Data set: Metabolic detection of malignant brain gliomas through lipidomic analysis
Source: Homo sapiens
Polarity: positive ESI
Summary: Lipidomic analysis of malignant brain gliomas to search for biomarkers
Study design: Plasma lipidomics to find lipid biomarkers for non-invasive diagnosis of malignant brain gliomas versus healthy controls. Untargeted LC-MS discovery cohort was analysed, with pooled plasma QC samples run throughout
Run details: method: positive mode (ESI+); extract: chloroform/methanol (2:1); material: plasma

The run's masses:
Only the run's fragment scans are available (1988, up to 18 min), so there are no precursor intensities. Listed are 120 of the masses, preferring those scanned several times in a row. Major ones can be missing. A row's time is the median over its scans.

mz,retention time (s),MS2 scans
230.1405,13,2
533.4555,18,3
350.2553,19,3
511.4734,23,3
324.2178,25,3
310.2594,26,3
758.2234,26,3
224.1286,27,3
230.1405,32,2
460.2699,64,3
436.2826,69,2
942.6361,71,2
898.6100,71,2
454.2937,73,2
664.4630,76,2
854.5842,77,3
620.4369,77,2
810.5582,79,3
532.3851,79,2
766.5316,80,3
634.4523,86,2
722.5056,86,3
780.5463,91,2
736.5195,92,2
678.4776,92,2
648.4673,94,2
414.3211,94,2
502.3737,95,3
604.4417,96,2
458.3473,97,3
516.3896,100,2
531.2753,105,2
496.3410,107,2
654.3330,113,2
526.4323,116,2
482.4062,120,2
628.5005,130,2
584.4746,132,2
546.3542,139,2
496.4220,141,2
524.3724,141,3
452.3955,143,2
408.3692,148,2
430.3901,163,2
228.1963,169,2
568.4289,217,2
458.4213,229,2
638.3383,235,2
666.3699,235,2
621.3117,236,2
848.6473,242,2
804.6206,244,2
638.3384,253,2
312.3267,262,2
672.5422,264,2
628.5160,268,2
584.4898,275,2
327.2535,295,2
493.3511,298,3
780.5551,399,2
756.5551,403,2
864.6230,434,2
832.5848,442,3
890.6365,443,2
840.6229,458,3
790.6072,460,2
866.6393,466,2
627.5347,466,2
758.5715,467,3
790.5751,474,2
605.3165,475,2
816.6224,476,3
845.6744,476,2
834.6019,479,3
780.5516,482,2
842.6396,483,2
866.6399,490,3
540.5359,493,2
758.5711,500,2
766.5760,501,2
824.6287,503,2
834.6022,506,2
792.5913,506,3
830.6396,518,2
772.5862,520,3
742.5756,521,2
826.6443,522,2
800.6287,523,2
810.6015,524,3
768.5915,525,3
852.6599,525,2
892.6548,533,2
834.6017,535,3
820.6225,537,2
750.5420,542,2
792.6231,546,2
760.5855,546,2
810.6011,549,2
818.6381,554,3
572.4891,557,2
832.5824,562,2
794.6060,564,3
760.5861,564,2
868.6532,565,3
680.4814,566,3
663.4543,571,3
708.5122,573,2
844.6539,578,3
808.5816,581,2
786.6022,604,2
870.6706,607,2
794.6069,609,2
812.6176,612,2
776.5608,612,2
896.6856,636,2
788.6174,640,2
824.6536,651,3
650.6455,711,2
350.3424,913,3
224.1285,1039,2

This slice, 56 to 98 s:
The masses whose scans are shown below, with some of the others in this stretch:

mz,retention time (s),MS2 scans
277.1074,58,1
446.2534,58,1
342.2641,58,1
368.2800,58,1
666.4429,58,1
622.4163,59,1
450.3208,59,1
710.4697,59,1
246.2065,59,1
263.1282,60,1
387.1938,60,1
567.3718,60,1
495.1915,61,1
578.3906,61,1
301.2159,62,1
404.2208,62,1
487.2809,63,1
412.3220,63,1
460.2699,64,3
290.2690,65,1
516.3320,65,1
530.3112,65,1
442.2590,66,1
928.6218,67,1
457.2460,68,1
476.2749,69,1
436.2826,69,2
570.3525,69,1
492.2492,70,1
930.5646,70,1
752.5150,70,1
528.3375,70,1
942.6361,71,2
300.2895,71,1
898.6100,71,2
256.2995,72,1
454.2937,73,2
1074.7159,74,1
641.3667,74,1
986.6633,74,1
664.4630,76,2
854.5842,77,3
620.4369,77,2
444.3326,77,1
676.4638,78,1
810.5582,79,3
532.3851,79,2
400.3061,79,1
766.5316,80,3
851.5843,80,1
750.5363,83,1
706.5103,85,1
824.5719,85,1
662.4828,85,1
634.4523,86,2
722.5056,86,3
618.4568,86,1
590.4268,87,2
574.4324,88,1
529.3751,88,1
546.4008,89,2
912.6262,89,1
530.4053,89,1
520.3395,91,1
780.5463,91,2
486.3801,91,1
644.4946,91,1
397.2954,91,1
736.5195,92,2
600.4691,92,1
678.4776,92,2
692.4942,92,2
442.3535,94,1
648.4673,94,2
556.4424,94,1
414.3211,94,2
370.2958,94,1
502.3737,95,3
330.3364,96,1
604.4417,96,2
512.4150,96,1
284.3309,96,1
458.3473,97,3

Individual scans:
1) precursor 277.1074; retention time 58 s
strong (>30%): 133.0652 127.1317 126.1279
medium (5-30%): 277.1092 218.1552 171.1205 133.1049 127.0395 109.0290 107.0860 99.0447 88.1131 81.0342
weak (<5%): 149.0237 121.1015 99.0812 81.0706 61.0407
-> Composition C15H17O5+; not identified further.
Assigned peaks:
81.0342: C5H5O+ (loss of C10H12O4)
81.0706: C6H9+ (loss of C9H8O5)
99.0447: C5H7O2+ (loss of C10H10O3)
99.0812: C6H11O+ (loss of C9H6O4)
107.0860: C8H11+ (loss of C7H6O5)
109.0290: C6H5O2+ (loss of C9H12O3)
121.1015: C9H13+ (loss of C6H4O5)
127.0395: C6H7O3+ (loss of C9H10O2)
133.0652: C9H9O+ (loss of C6H8O4)
149.0237: C8H5O3+ (loss of C7H12O2)
277.1092: precursor

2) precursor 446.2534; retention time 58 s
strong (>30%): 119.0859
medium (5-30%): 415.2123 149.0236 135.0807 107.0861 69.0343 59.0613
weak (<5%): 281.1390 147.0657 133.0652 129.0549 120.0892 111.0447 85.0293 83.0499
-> Ion C25H36NO6+, likely [M+NH4]+ of C25H32O6; structure open.
Assigned peaks:
69.0343: C4H5O+
107.0861: C8H11+
119.0859: C9H11+
135.0807: C9H11O+
149.0236: C8H5O3+
281.1390: C15H21O5+ (loss of C10H15NO)
415.2123: C24H31O6+ (loss of CH5N)
Chance of each structure for C25H32O6 [M+NH4]+:
Cc1ccc(C2OC(C(O)CO)C3OC(c4ccc(C)c(C)c4)OC(C)C3O2)cc1C: 13%
Cc1ccc(C2OC3COC(c4ccc(C(C)C)cc4)OC3C(C(O)CO)O2)cc1C: 9%
Cc1ccc(C2OCC3OC(c4ccc(C(C)C)cc4)OC(C(O)CO)C3O2)cc1C: 5%
something else: 73%

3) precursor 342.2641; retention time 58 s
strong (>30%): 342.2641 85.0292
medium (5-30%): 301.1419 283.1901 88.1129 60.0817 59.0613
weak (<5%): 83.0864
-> Lipid: CAR 12:1 (C19H35NO4, [M+H]+).
Assigned peaks:
60.0817: C3H10N+
85.0292: C4H5O2+
88.1129: C5H14N+
342.2641: precursor

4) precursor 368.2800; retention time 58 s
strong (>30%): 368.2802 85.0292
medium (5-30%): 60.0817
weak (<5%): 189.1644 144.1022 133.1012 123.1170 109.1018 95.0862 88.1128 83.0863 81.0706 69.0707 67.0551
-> Lipid: CAR 14:2 (C21H37NO4, [M+H]+).
Assigned peaks:
60.0817: C3H10N+
81.0706: C6H9+
85.0292: C4H5O2+
368.2802: precursor

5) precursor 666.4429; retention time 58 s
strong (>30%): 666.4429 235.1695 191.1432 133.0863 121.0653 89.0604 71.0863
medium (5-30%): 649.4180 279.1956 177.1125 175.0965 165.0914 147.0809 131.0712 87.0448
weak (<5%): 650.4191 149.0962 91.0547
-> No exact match. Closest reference: Nonoxynol-9, CCCCCCCCCc1ccc(OCCOCCOCCOCCOCCOCCOCCOCCOCCO)cc1 ([M+NH4]+ 634.4525), shifted by +31.9898 (+O2). Formula C33H60O12, [M+NH4]+. The link is tentative.
Assigned peaks:
71.0863: C5H11+
87.0448: C4H7O2+
89.0604: C4H9O2+
91.0547: C7H7+
121.0653: C8H9O+
131.0712: C6H11O3+
133.0863: C6H13O3+
147.0809: C10H11O+
149.0962: C10H13O+
165.0914: C10H13O2+
175.0965: C8H15O4+
177.1125: C8H17O4+
649.4180: C33H61O12+ (loss of NH3)
666.4429: precursor

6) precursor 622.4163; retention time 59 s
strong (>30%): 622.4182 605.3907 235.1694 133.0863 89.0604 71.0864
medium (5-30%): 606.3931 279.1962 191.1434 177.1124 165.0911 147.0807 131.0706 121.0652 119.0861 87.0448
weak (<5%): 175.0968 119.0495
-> Ion C31H60NO11+, likely [M+NH4]+ of C31H56O11; structure open.
Assigned peaks:
71.0864: C5H11+
87.0448: C4H7O2+
89.0604: C4H9O2+
119.0495: C8H7O+
119.0861: C9H11+
121.0652: C8H9O+
131.0706: C6H11O3+
133.0863: C6H13O3+
147.0807: C10H11O+
165.0911: C10H13O2+
175.0968: C8H15O4+
177.1124: C8H17O4+
191.1434: C13H19O+
235.1694: C15H23O2+
279.1962: C17H27O3+
605.3907: C31H57O11+ (loss of NH3)
622.4182: precursor
Chance of each structure for C31H56O11 [M+NH4]+:
CCC(C)(C)c1ccc(OCCOCCOCCOCCOCCOCCOCCOCCOCCOCCO)cc1 (in silico): 15%
something else: 85%

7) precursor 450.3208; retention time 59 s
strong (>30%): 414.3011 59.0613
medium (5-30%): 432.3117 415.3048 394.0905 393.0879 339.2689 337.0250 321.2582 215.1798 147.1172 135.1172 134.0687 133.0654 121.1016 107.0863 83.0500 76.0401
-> Glycoursodeoxycholic acid, CC(CCC(=O)NCC(=O)O)C1CCC2C3C(O)CC4CC(O)CCC4(C)C3CCC12C or a close isomer (C26H43NO5, [M+H]+).
Assigned peaks:
76.0401: C2H6NO2+
83.0500: C5H7O+
107.0863: C8H11+
121.1016: C9H13+
133.0654: C9H9O+
135.1172: C10H15+
147.1172: C11H15+
215.1798: C16H23+
321.2582: C24H33+
339.2689: C24H35O+
414.3011: C26H40NO3+ (loss of 2 H2O)
432.3117: C26H42NO4+ (loss of H2O)
Chance of each structure for C26H43NO5 [M+H]+:
Glycoursodeoxycholic acid, CC(CCC(=O)NCC(=O)O)C1CCC2C3C(O)CC4CC(O)CCC4(C)C3CCC12C: 30%
something else: 70%

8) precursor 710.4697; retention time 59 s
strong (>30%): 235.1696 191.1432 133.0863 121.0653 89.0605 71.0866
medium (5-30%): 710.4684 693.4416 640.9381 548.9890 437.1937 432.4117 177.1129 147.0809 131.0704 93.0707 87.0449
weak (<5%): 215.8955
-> Ion C35H68NO13+, likely [M+NH4]+ of C35H64O13; structure open.
Assigned peaks:
71.0866: C5H11+
87.0449: C4H7O2+
89.0605: C4H9O2+
93.0707: C7H9+
121.0653: C8H9O+
131.0704: C6H11O3+
133.0863: C6H13O3+
147.0809: C10H11O+
177.1129: C8H17O4+
191.1432: C13H19O+
235.1696: C15H23O2+
710.4684: precursor
Chance of each structure for C35H64O13 [M+NH4]+:
CCC(C)(C)c1ccc(OCCOCCOCCOCCOCCOCCOCCOCCOCCOCCOCCOCCO)cc1 (in silico): 19%
something else: 81%

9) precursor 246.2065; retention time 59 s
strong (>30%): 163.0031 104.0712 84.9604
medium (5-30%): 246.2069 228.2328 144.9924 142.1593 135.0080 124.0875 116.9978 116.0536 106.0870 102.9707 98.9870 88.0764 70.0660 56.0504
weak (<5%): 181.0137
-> Best ion formula, uncertain: C13H28NO3+. The call may need more than this one scan.

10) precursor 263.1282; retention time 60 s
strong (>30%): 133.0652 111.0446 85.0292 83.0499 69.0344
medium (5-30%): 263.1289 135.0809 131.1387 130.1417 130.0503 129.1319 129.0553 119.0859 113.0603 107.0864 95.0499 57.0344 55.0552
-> Composition C15H19O4+; not identified further.
Assigned peaks:
55.0552: C4H7+
57.0344: C3H5O+
69.0344: C4H5O+ (loss of C11H14O3)
83.0499: C5H7O+ (loss of C10H12O3)
85.0292: C4H5O2+ (loss of C11H14O2)
95.0499: C6H7O+ (loss of C9H12O3)
107.0864: C8H11+ (loss of C7H8O4)
111.0446: C6H7O2+ (loss of C9H12O2)
113.0603: C6H9O2+ (loss of C9H10O2)
119.0859: C9H11+ (loss of C6H8O4)
129.0553: C6H9O3+ (loss of C9H10O)
133.0652: C9H9O+ (loss of C6H10O3)
135.0809: C9H11O+ (loss of C6H8O3)
263.1289: precursor

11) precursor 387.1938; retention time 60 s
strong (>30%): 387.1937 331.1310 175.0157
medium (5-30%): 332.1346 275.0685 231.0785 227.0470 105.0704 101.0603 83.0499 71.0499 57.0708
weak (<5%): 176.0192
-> Best ion formula, uncertain: C21H27N2O5+.
Assigned peaks:
57.0708: C4H9+
71.0499: C4H7O+
83.0499: C5H7O+
101.0603: C5H9O2+
105.0704: C8H9+
227.0470: C12H7N2O3+ (loss of C9H20O2)
275.0685: C13H11N2O5+ (loss of C8H16)
331.1310: C17H19N2O5+ (loss of C4H8)
387.1937: precursor

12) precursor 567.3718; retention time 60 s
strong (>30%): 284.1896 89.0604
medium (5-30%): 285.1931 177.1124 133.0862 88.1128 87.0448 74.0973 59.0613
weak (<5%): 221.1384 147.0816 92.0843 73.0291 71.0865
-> The ion at 284.1896 would be the monomer if this is a proton-bound dimer. By mass alone: 133.0862 C6H13O3+, 89.0604 C4H9O2+, 88.1128 C5H14N+, 87.0448 C4H7O2+, 74.0973 C4H12N+. Possible markers: 133.0862 (polyethylene glycol unit), 89.0604 (polyethylene glycol unit). No formula scored well. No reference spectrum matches.

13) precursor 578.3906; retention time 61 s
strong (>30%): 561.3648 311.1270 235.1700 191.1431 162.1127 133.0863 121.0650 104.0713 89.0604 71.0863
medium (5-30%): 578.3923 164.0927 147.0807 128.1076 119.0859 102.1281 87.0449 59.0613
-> Composition C29H56NO10+; not identified further.
Assigned peaks:
71.0863: C5H11+
87.0449: C4H7O2+
89.0604: C4H9O2+
119.0859: C9H11+
121.0650: C8H9O+
133.0863: C6H13O3+
147.0807: C10H11O+
162.1127: C7H16NO3+
164.0927: C6H14NO4+
191.1431: C13H19O+
235.1700: C15H23O2+
561.3648: C29H53O10+ (loss of NH3)
578.3923: precursor

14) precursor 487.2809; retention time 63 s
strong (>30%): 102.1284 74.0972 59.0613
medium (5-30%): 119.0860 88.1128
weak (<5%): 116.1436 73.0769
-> Composition C27H39N2O6+; not identified further. Another ion of the same compound would help confirm this.
Assigned peaks:
59.0613: C2H7N2+
74.0972: C4H12N+
88.1128: C5H14N+
102.1284: C6H16N+
119.0860: C9H11+

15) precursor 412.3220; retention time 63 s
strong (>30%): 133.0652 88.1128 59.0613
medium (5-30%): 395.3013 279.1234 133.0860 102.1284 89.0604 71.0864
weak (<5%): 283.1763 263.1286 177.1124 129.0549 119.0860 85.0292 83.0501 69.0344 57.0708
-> By mass alone: 102.1284 C6H16N+, 89.0604 C4H9O2+, 88.1128 C5H14N+, 71.0864 C5H11+. Possible markers: 89.0604 (polyethylene glycol unit). No formula scored well. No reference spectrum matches.

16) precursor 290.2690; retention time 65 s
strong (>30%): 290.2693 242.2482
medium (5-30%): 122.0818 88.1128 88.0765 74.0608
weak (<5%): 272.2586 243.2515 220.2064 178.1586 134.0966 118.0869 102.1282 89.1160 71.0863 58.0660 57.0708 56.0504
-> Composition C16H36NO3+; not identified further.
Assigned peaks:
56.0504: C3H6N+
57.0708: C4H9+
58.0660: C3H8N+
71.0863: C5H11+
74.0608: C3H8NO+
88.0765: C4H10NO+
88.1128: C5H14N+
118.0869: C5H12NO2+ (loss of C11H24O)
122.0818: C4H12NO3+ (loss of C12H24)
242.2482: C15H32NO+ (loss of CH4O2)
290.2693: precursor

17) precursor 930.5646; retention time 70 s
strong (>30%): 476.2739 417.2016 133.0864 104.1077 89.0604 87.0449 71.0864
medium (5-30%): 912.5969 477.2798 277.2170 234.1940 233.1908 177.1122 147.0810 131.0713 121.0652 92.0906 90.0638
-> Best ion formula, uncertain: C42H88N2NaO14P2+. The selected precursor is its M+1 isotope peak.

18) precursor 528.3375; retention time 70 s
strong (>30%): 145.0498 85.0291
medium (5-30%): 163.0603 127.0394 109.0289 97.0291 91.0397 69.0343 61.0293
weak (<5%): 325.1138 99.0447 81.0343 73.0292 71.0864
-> Level 2: C24H46O11 | [M+NH4]+ | C1(O)C(O)C(CO)OC(OC2C(CO)OC(OCCCCCCCCCCCC)C(O)C2O)C1O The spectrum does not place double bonds or branches.
Assigned peaks:
61.0293: C2H5O2+
69.0343: C4H5O+
73.0292: C3H5O2+
81.0343: C5H5O+
85.0291: C4H5O2+
91.0397: C3H7O3+
97.0291: C5H5O2+
99.0447: C5H7O2+
109.0289: C6H5O2+
127.0394: C6H7O3+
145.0498: C6H9O4+
163.0603: C6H11O5+

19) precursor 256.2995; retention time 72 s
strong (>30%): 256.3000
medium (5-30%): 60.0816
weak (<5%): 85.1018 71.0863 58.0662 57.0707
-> C17H38N, [M]+: Trimethyltetradecylammonium or an isomer (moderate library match). C(CC)CCCCCCCCCCC[N+](C)(C)C Chain isomers are possible.
Assigned peaks:
57.0707: C4H9+ (loss of C13H29N)
58.0662: C3H8N+ (loss of C14H30)
60.0816: C3H10N+ (loss of C14H28)
71.0863: C5H11+ (loss of C12H27N)
85.1018: C6H13+ (loss of C11H25N)
256.3000: precursor

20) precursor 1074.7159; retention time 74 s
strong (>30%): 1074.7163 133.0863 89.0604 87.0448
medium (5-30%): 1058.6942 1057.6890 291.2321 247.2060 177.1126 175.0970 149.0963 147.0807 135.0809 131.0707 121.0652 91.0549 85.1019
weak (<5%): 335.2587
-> By mass alone: 135.0809 C9H11O+, 133.0863 C6H13O3+, 131.0707 C6H11O3+, 121.0652 C8H9O+, 91.0549 C7H7+, 89.0604 C4H9O2+, 87.0448 C4H7O2+, 85.1019 C6H13+. Possible markers: 133.0863 (polyethylene glycol unit), 89.0604 (polyethylene glycol unit). No formula scored well. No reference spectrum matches.

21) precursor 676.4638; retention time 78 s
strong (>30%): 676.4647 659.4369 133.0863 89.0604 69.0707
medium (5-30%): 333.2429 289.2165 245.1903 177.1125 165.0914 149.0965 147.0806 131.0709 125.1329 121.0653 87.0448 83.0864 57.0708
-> Ion C35H66NO11+, likely [M+NH4]+ of C35H62O11; structure open.
Assigned peaks:
57.0708: C4H9+
69.0707: C5H9+
83.0864: C6H11+
87.0448: C4H7O2+
89.0604: C4H9O2+
121.0653: C8H9O+
125.1329: C9H17+
131.0709: C6H11O3+
133.0863: C6H13O3+
147.0806: C10H11O+
149.0965: C10H13O+
165.0914: C10H13O2+
177.1125: C8H17O4+
245.1903: C17H25O+
289.2165: C19H29O2+
333.2429: C21H33O3+
676.4647: precursor

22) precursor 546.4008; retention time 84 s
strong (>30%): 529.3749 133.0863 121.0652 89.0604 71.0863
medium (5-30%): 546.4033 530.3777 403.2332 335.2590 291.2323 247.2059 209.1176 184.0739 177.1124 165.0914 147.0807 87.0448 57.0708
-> Composition C29H56NO8+; not identified further.
Assigned peaks:
57.0708: C4H9+
71.0863: C5H11+
87.0448: C4H7O2+
121.0652: C8H9O+
147.0807: C10H11O+
165.0914: C10H13O2+
209.1176: C12H17O3+
247.2059: C17H27O+
291.2323: C19H31O2+
403.2332: C20H35O8+ (loss of C9H21N)
529.3749: C29H53O8+ (loss of NH3)
546.4033: precursor

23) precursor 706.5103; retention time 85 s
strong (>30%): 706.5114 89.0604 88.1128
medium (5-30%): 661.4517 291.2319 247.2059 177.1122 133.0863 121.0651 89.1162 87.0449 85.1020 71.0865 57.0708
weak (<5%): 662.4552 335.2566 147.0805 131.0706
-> Composition C37H72NO11+; not identified further.
Assigned peaks:
57.0708: C4H9+
71.0865: C5H11+
85.1020: C6H13+
87.0449: C4H7O2+
121.0651: C8H9O+
247.2059: C17H27O+
706.5114: precursor

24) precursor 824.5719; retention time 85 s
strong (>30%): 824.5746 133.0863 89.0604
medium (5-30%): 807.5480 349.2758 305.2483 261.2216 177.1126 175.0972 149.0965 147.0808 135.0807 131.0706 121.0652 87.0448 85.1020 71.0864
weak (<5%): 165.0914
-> Ion C42H82NO14+, likely [M+NH4]+ of C42H78O14; structure open.
Assigned peaks:
71.0864: C5H11+
85.1020: C6H13+
87.0448: C4H7O2+
89.0604: C4H9O2+
121.0652: C8H9O+
131.0706: C6H11O3+
133.0863: C6H13O3+
135.0807: C9H11O+
147.0808: C10H11O+
149.0965: C10H13O+
165.0914: C10H13O2+
175.0972: C8H15O4+
177.1126: C8H17O4+
261.2216: C18H29O+
305.2483: C20H33O2+
349.2758: C22H37O3+
807.5480: C42H79O14+ (loss of NH3)
824.5746: precursor
Chance of each structure for C42H78O14 [M+NH4]+:
CCCCCCCCCCc1ccc(OCCOCCOCCOCCOCCOCCOCCOCCOCCOCCOCCOCCOCCO)cc1 (in silico): 13%
something else: 87%

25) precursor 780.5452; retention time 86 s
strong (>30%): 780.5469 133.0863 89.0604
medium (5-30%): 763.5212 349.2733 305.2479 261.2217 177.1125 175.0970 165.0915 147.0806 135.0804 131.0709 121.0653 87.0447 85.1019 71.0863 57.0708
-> Ion C40H78NO13+, likely [M+NH4]+ of C40H74O13; structure open.
Assigned peaks:
57.0708: C4H9+
71.0863: C5H11+
85.1019: C6H13+
87.0447: C4H7O2+
89.0604: C4H9O2+
121.0653: C8H9O+
131.0709: C6H11O3+
133.0863: C6H13O3+
135.0804: C9H11O+
147.0806: C10H11O+
165.0915: C10H13O2+
175.0970: C8H15O4+
177.1125: C8H17O4+
261.2217: C18H29O+
305.2479: C20H33O2+
763.5212: C40H75O13+ (loss of NH3)
780.5469: precursor
Chance of each structure for C40H74O13 [M+NH4]+:
CCCCCCCCCCc1ccc(OCCOCCOCCOCCOCCOCCOCCOCCOCCOCCOCCOCCO)cc1 (in silico): 13%
something else: 87%

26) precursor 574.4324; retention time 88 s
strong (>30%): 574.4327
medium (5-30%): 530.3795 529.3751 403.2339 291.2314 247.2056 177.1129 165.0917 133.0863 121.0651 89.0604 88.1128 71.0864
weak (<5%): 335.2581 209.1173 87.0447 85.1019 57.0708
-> Composition C31H60NO8+; not identified further.
Assigned peaks:
57.0708: C4H9+
71.0864: C5H11+
85.1019: C6H13+
87.0447: C4H7O2+
121.0651: C8H9O+
165.0917: C10H13O2+
209.1173: C12H17O3+
403.2339: C20H35O8+ (loss of C11H25N)
529.3751: C29H53O8+ (loss of C2H7N)
574.4327: precursor

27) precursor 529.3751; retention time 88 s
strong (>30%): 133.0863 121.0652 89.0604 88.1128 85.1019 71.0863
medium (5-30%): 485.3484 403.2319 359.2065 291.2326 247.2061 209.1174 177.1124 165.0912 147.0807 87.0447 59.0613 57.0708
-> Tentatively CCCCCCCCCc1ccc(OCCOCCOCCOCCOCCOCCOCCO)cc1 or a related isomer (C29H52O8, [M+H]+).
Assigned peaks:
57.0708: C4H9+
71.0863: C5H11+
85.1019: C6H13+
87.0447: C4H7O2+
121.0652: C8H9O+
147.0807: C10H11O+
165.0912: C10H13O2+
209.1174: C12H17O3+
247.2061: C17H27O+
291.2326: C19H31O2+
485.3484: C27H49O7+ (loss of C2H4O)
Chance of each structure for C29H52O8 [M+H]+:
CCCCCCCCCc1ccc(OCCOCCOCCOCCOCCOCCOCCO)cc1: 43%
CCCCCCC(C)(C)c1ccc(OCCOCCOCCOCCOCCOCCOCCO)cc1: 5%
CCCCCCCCCc1ccccc1OCCOCCOCCOCCOCCOCCOCCO: 3%
something else: 49%

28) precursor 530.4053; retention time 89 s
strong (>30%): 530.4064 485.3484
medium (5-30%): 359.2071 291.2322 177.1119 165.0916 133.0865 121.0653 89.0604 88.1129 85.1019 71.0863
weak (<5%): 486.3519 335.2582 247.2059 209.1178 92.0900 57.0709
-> Composition C29H56NO7+; not identified further.
Assigned peaks:
57.0709: C4H9+
71.0863: C5H11+
85.1019: C6H13+
121.0653: C8H9O+
165.0916: C10H13O2+
209.1178: C12H17O3+
247.2059: C17H27O+
291.2322: C19H31O2+
359.2071: C18H31O7+ (loss of C11H25N)
485.3484: C27H49O7+ (loss of C2H7N)
530.4064: precursor

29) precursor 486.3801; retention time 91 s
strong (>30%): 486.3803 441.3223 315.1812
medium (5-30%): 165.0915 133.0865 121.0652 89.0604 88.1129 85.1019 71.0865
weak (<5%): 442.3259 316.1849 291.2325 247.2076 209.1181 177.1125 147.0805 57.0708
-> Ion C27H52NO6+, likely [M+NH4]+ of C27H48O6; structure open.
Assigned peaks:
57.0708: C4H9+
71.0865: C5H11+
85.1019: C6H13+
121.0652: C8H9O+
147.0805: C10H11O+
165.0915: C10H13O2+
209.1181: C12H17O3+
247.2076: C17H27O+
315.1812: C16H27O6+ (loss of C11H25N)
441.3223: C25H45O6+ (loss of C2H7N)
486.3803: precursor

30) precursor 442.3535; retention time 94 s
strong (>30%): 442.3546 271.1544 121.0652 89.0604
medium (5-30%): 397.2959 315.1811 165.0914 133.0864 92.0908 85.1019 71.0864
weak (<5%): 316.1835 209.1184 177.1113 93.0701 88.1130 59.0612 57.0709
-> Composition C25H48NO5+; not identified further.
Assigned peaks:
57.0709: C4H9+
71.0864: C5H11+
85.1019: C6H13+
93.0701: C7H9+
121.0652: C8H9O+
165.0914: C10H13O2+
209.1184: C12H17O3+
271.1544: C14H23O5+ (loss of C11H25N)
397.2959: C23H41O5+ (loss of C2H7N)
442.3546: precursor

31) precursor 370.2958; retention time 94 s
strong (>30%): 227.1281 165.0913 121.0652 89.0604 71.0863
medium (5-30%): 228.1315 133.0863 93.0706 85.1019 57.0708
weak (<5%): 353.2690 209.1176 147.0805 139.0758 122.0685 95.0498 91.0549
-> Ion C21H40NO4+, likely [M+NH4]+ of C21H36O4; structure open.
Assigned peaks:
57.0708: C4H9+
71.0863: C5H11+
85.1019: C6H13+
93.0706: C7H9+
121.0652: C8H9O+
139.0758: C8H11O2+
165.0913: C10H13O2+
227.1281: C12H19O4+ (loss of C9H21N)
Chance of each structure for C21H36O4 [M+NH4]+:
CCCCCCC(C)(C)c1ccc(OCCOCCOCCO)cc1: 29%
something else: 71%

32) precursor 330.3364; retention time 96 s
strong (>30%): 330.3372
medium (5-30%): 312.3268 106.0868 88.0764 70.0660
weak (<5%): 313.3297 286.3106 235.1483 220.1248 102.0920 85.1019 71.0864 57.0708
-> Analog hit: Lauryldiethanolamine | CCCCCCCCCCCCN(CCO)CCO | [M+H]+ | delta +56.0626 | +C4H8. That gives C20H43NO2 ([M+H]+). Suggests C4H8 more (longer chain). Treat the relationship as a lead only.
Assigned peaks:
57.0708: C4H9+
70.0660: C4H8N+
71.0864: C5H11+
85.1019: C6H13+
88.0764: C4H10NO+
102.0920: C5H12NO+
106.0868: C4H12NO2+
312.3268: C20H42NO+ (loss of H2O)
330.3372: precursor

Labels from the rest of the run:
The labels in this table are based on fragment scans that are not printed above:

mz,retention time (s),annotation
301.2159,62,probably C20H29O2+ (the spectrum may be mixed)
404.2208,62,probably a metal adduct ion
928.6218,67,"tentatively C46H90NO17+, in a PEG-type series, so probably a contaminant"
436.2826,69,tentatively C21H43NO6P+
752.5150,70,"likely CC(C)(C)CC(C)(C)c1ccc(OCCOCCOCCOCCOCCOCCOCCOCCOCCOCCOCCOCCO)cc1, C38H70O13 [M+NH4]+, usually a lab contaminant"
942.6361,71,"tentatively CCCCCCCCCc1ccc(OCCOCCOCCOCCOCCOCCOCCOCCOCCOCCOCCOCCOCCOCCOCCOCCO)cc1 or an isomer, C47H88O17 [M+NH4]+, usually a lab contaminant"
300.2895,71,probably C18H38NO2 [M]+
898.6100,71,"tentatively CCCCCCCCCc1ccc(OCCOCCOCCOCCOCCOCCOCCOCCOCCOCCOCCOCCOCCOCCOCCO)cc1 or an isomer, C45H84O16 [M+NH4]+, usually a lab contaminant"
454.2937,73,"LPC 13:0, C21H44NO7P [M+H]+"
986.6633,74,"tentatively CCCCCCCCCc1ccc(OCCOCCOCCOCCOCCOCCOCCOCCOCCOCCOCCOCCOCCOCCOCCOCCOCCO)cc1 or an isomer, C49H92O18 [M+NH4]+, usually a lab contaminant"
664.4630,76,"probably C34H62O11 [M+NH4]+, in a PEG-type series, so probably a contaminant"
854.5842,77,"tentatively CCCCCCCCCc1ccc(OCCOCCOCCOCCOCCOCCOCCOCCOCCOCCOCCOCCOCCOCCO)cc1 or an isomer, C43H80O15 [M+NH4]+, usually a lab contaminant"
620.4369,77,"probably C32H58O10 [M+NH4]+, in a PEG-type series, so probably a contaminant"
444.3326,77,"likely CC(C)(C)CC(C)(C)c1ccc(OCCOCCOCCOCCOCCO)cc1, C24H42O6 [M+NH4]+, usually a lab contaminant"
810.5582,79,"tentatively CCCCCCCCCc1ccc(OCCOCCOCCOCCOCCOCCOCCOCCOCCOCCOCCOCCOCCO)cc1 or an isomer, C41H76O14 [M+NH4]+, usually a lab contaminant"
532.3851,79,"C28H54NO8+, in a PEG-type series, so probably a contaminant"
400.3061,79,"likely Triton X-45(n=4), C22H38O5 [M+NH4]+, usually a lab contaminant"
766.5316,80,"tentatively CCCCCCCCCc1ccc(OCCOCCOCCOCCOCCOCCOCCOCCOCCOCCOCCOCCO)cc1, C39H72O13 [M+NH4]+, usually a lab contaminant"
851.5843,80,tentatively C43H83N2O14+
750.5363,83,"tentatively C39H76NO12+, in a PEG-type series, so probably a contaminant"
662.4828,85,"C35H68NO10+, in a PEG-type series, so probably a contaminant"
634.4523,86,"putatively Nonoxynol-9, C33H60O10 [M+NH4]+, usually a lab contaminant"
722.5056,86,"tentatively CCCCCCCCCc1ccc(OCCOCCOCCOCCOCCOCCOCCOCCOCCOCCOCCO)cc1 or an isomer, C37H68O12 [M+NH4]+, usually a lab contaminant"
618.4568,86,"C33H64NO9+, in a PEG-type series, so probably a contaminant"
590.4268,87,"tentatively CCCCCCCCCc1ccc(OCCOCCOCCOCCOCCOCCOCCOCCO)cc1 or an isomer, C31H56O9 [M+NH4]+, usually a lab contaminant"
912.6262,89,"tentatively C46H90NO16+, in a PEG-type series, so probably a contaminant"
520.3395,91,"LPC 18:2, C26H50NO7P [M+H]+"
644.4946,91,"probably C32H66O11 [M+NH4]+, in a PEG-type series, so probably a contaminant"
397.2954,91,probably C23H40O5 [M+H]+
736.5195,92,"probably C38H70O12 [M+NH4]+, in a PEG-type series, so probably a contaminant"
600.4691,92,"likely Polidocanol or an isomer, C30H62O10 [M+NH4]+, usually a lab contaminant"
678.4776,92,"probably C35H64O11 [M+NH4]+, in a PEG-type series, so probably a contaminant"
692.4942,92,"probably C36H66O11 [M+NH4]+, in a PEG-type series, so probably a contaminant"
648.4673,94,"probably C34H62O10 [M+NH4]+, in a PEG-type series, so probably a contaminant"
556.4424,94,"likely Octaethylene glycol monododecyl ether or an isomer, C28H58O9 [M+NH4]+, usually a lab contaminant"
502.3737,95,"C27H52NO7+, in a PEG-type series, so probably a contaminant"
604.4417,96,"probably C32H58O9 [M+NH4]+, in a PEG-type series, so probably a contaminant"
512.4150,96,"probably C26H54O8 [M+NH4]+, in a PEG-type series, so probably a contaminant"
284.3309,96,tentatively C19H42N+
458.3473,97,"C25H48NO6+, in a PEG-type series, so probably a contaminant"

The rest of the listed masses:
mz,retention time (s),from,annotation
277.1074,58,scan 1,C15H17O5+
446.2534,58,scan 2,probably C25H32O6 [M+NH4]+
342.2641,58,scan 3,"CAR 12:1, C19H35NO4 [M+H]+"
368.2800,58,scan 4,"CAR 14:2, C21H37NO4 [M+H]+"
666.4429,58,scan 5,probably C33H60O12 [M+NH4]+
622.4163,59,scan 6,probably C31H56O11 [M+NH4]+
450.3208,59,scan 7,"Glycoursodeoxycholic acid or an isomer, C26H43NO5 [M+H]+"
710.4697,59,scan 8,probably C35H64O13 [M+NH4]+
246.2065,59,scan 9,tentatively C13H28NO3+
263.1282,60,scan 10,C15H19O4+
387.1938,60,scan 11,tentatively C21H27N2O5+
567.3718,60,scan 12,unknown
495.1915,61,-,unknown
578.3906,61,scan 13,C29H56NO10+
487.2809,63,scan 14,probably C27H39N2O6+
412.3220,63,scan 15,unknown
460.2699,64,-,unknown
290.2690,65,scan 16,C16H36NO3+
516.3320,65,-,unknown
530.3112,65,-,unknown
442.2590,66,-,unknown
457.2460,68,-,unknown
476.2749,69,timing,probably [M+Na]+ of the molecule that gives 454.2937 (LPC 13:0)
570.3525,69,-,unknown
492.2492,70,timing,probably [M+K]+ of the molecule that gives 454.2937 (LPC 13:0)
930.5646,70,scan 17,perhaps an isotope peak of C42H88N2NaO14P2+
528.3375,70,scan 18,"putatively CCCCCCCCCCCCOC1OC(CO)C(OC2OC(CO)C(O)C(O)C2O)C(O)C1O or an isomer, C24H46O11 [M+NH4]+, usually a lab contaminant"
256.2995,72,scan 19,"tentatively Trimethyltetradecylammonium or an isomer, C17H38N [M]+, usually a lab contaminant"
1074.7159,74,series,"probably a PEG-type polymer or detergent, in a series 44.026 Da apart in neutral mass"
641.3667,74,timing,"probably [M+K]+ of the molecule that gives 620.4369 (C32H58O10), in a PEG-type series, so probably a contaminant"
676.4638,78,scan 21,probably C35H62O11 [M+NH4]+
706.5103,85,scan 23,"C37H72NO11+, in a PEG-type series, so probably a contaminant"
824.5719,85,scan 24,"probably C42H78O14 [M+NH4]+, in a PEG-type series, so probably a contaminant"
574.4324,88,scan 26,"C31H60NO8+, in a PEG-type series, so probably a contaminant"
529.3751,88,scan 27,"tentatively CCCCCCCCCc1ccc(OCCOCCOCCOCCOCCOCCOCCO)cc1 or an isomer, C29H52O8 [M+H]+, usually a lab contaminant"
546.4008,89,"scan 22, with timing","probably [M+NH4]+ of the molecule that gives 529.3751 (tentatively CCCCCCCCCc1ccc(OCCOCCOCCOCCOCCOCCOCCO)cc1 or an isomer), usually a lab contaminant"
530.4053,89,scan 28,"C29H56NO7+, in a PEG-type series, so probably a contaminant"
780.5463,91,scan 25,"probably C40H74O13 [M+NH4]+, in a PEG-type series, so probably a contaminant"
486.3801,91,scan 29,"probably C27H48O6 [M+NH4]+, in a PEG-type series, so probably a contaminant"
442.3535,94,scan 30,"C25H48NO5+, in a PEG-type series, so probably a contaminant"
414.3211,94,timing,probably [M+NH4]+ of the molecule that gives 397.2954 (C23H40O5)
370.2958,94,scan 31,"probably C21H36O4 [M+NH4]+, in a PEG-type series, so probably a contaminant"
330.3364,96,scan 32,probably C20H43NO2 [M+H]+

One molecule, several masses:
- At 73 s, 3 masses probably come from one molecule, LPC 13:0 (C21H44NO7P): 454.2937 [M+H]+, 476.2749 [M+Na]+ and 492.2492 [M+K]+.
- At 77 s, 2 masses probably come from one molecule, C32H58O10, in a PEG-type series, so probably a contaminant: 620.4369 [M+NH4]+ and 641.3667 [M+K]+.
- At 88 s, 2 masses probably come from one molecule, tentatively CCCCCCCCCc1ccc(OCCOCCOCCOCCOCCOCCOCCO)cc1 or an isomer (C29H52O8), usually a lab contaminant: 529.3751 [M+H]+ and 546.4008 [M+NH4]+.
- At 91 s, 2 masses probably come from one molecule, C23H40O5: 397.2954 [M+H]+ and 414.3211 [M+NH4]+.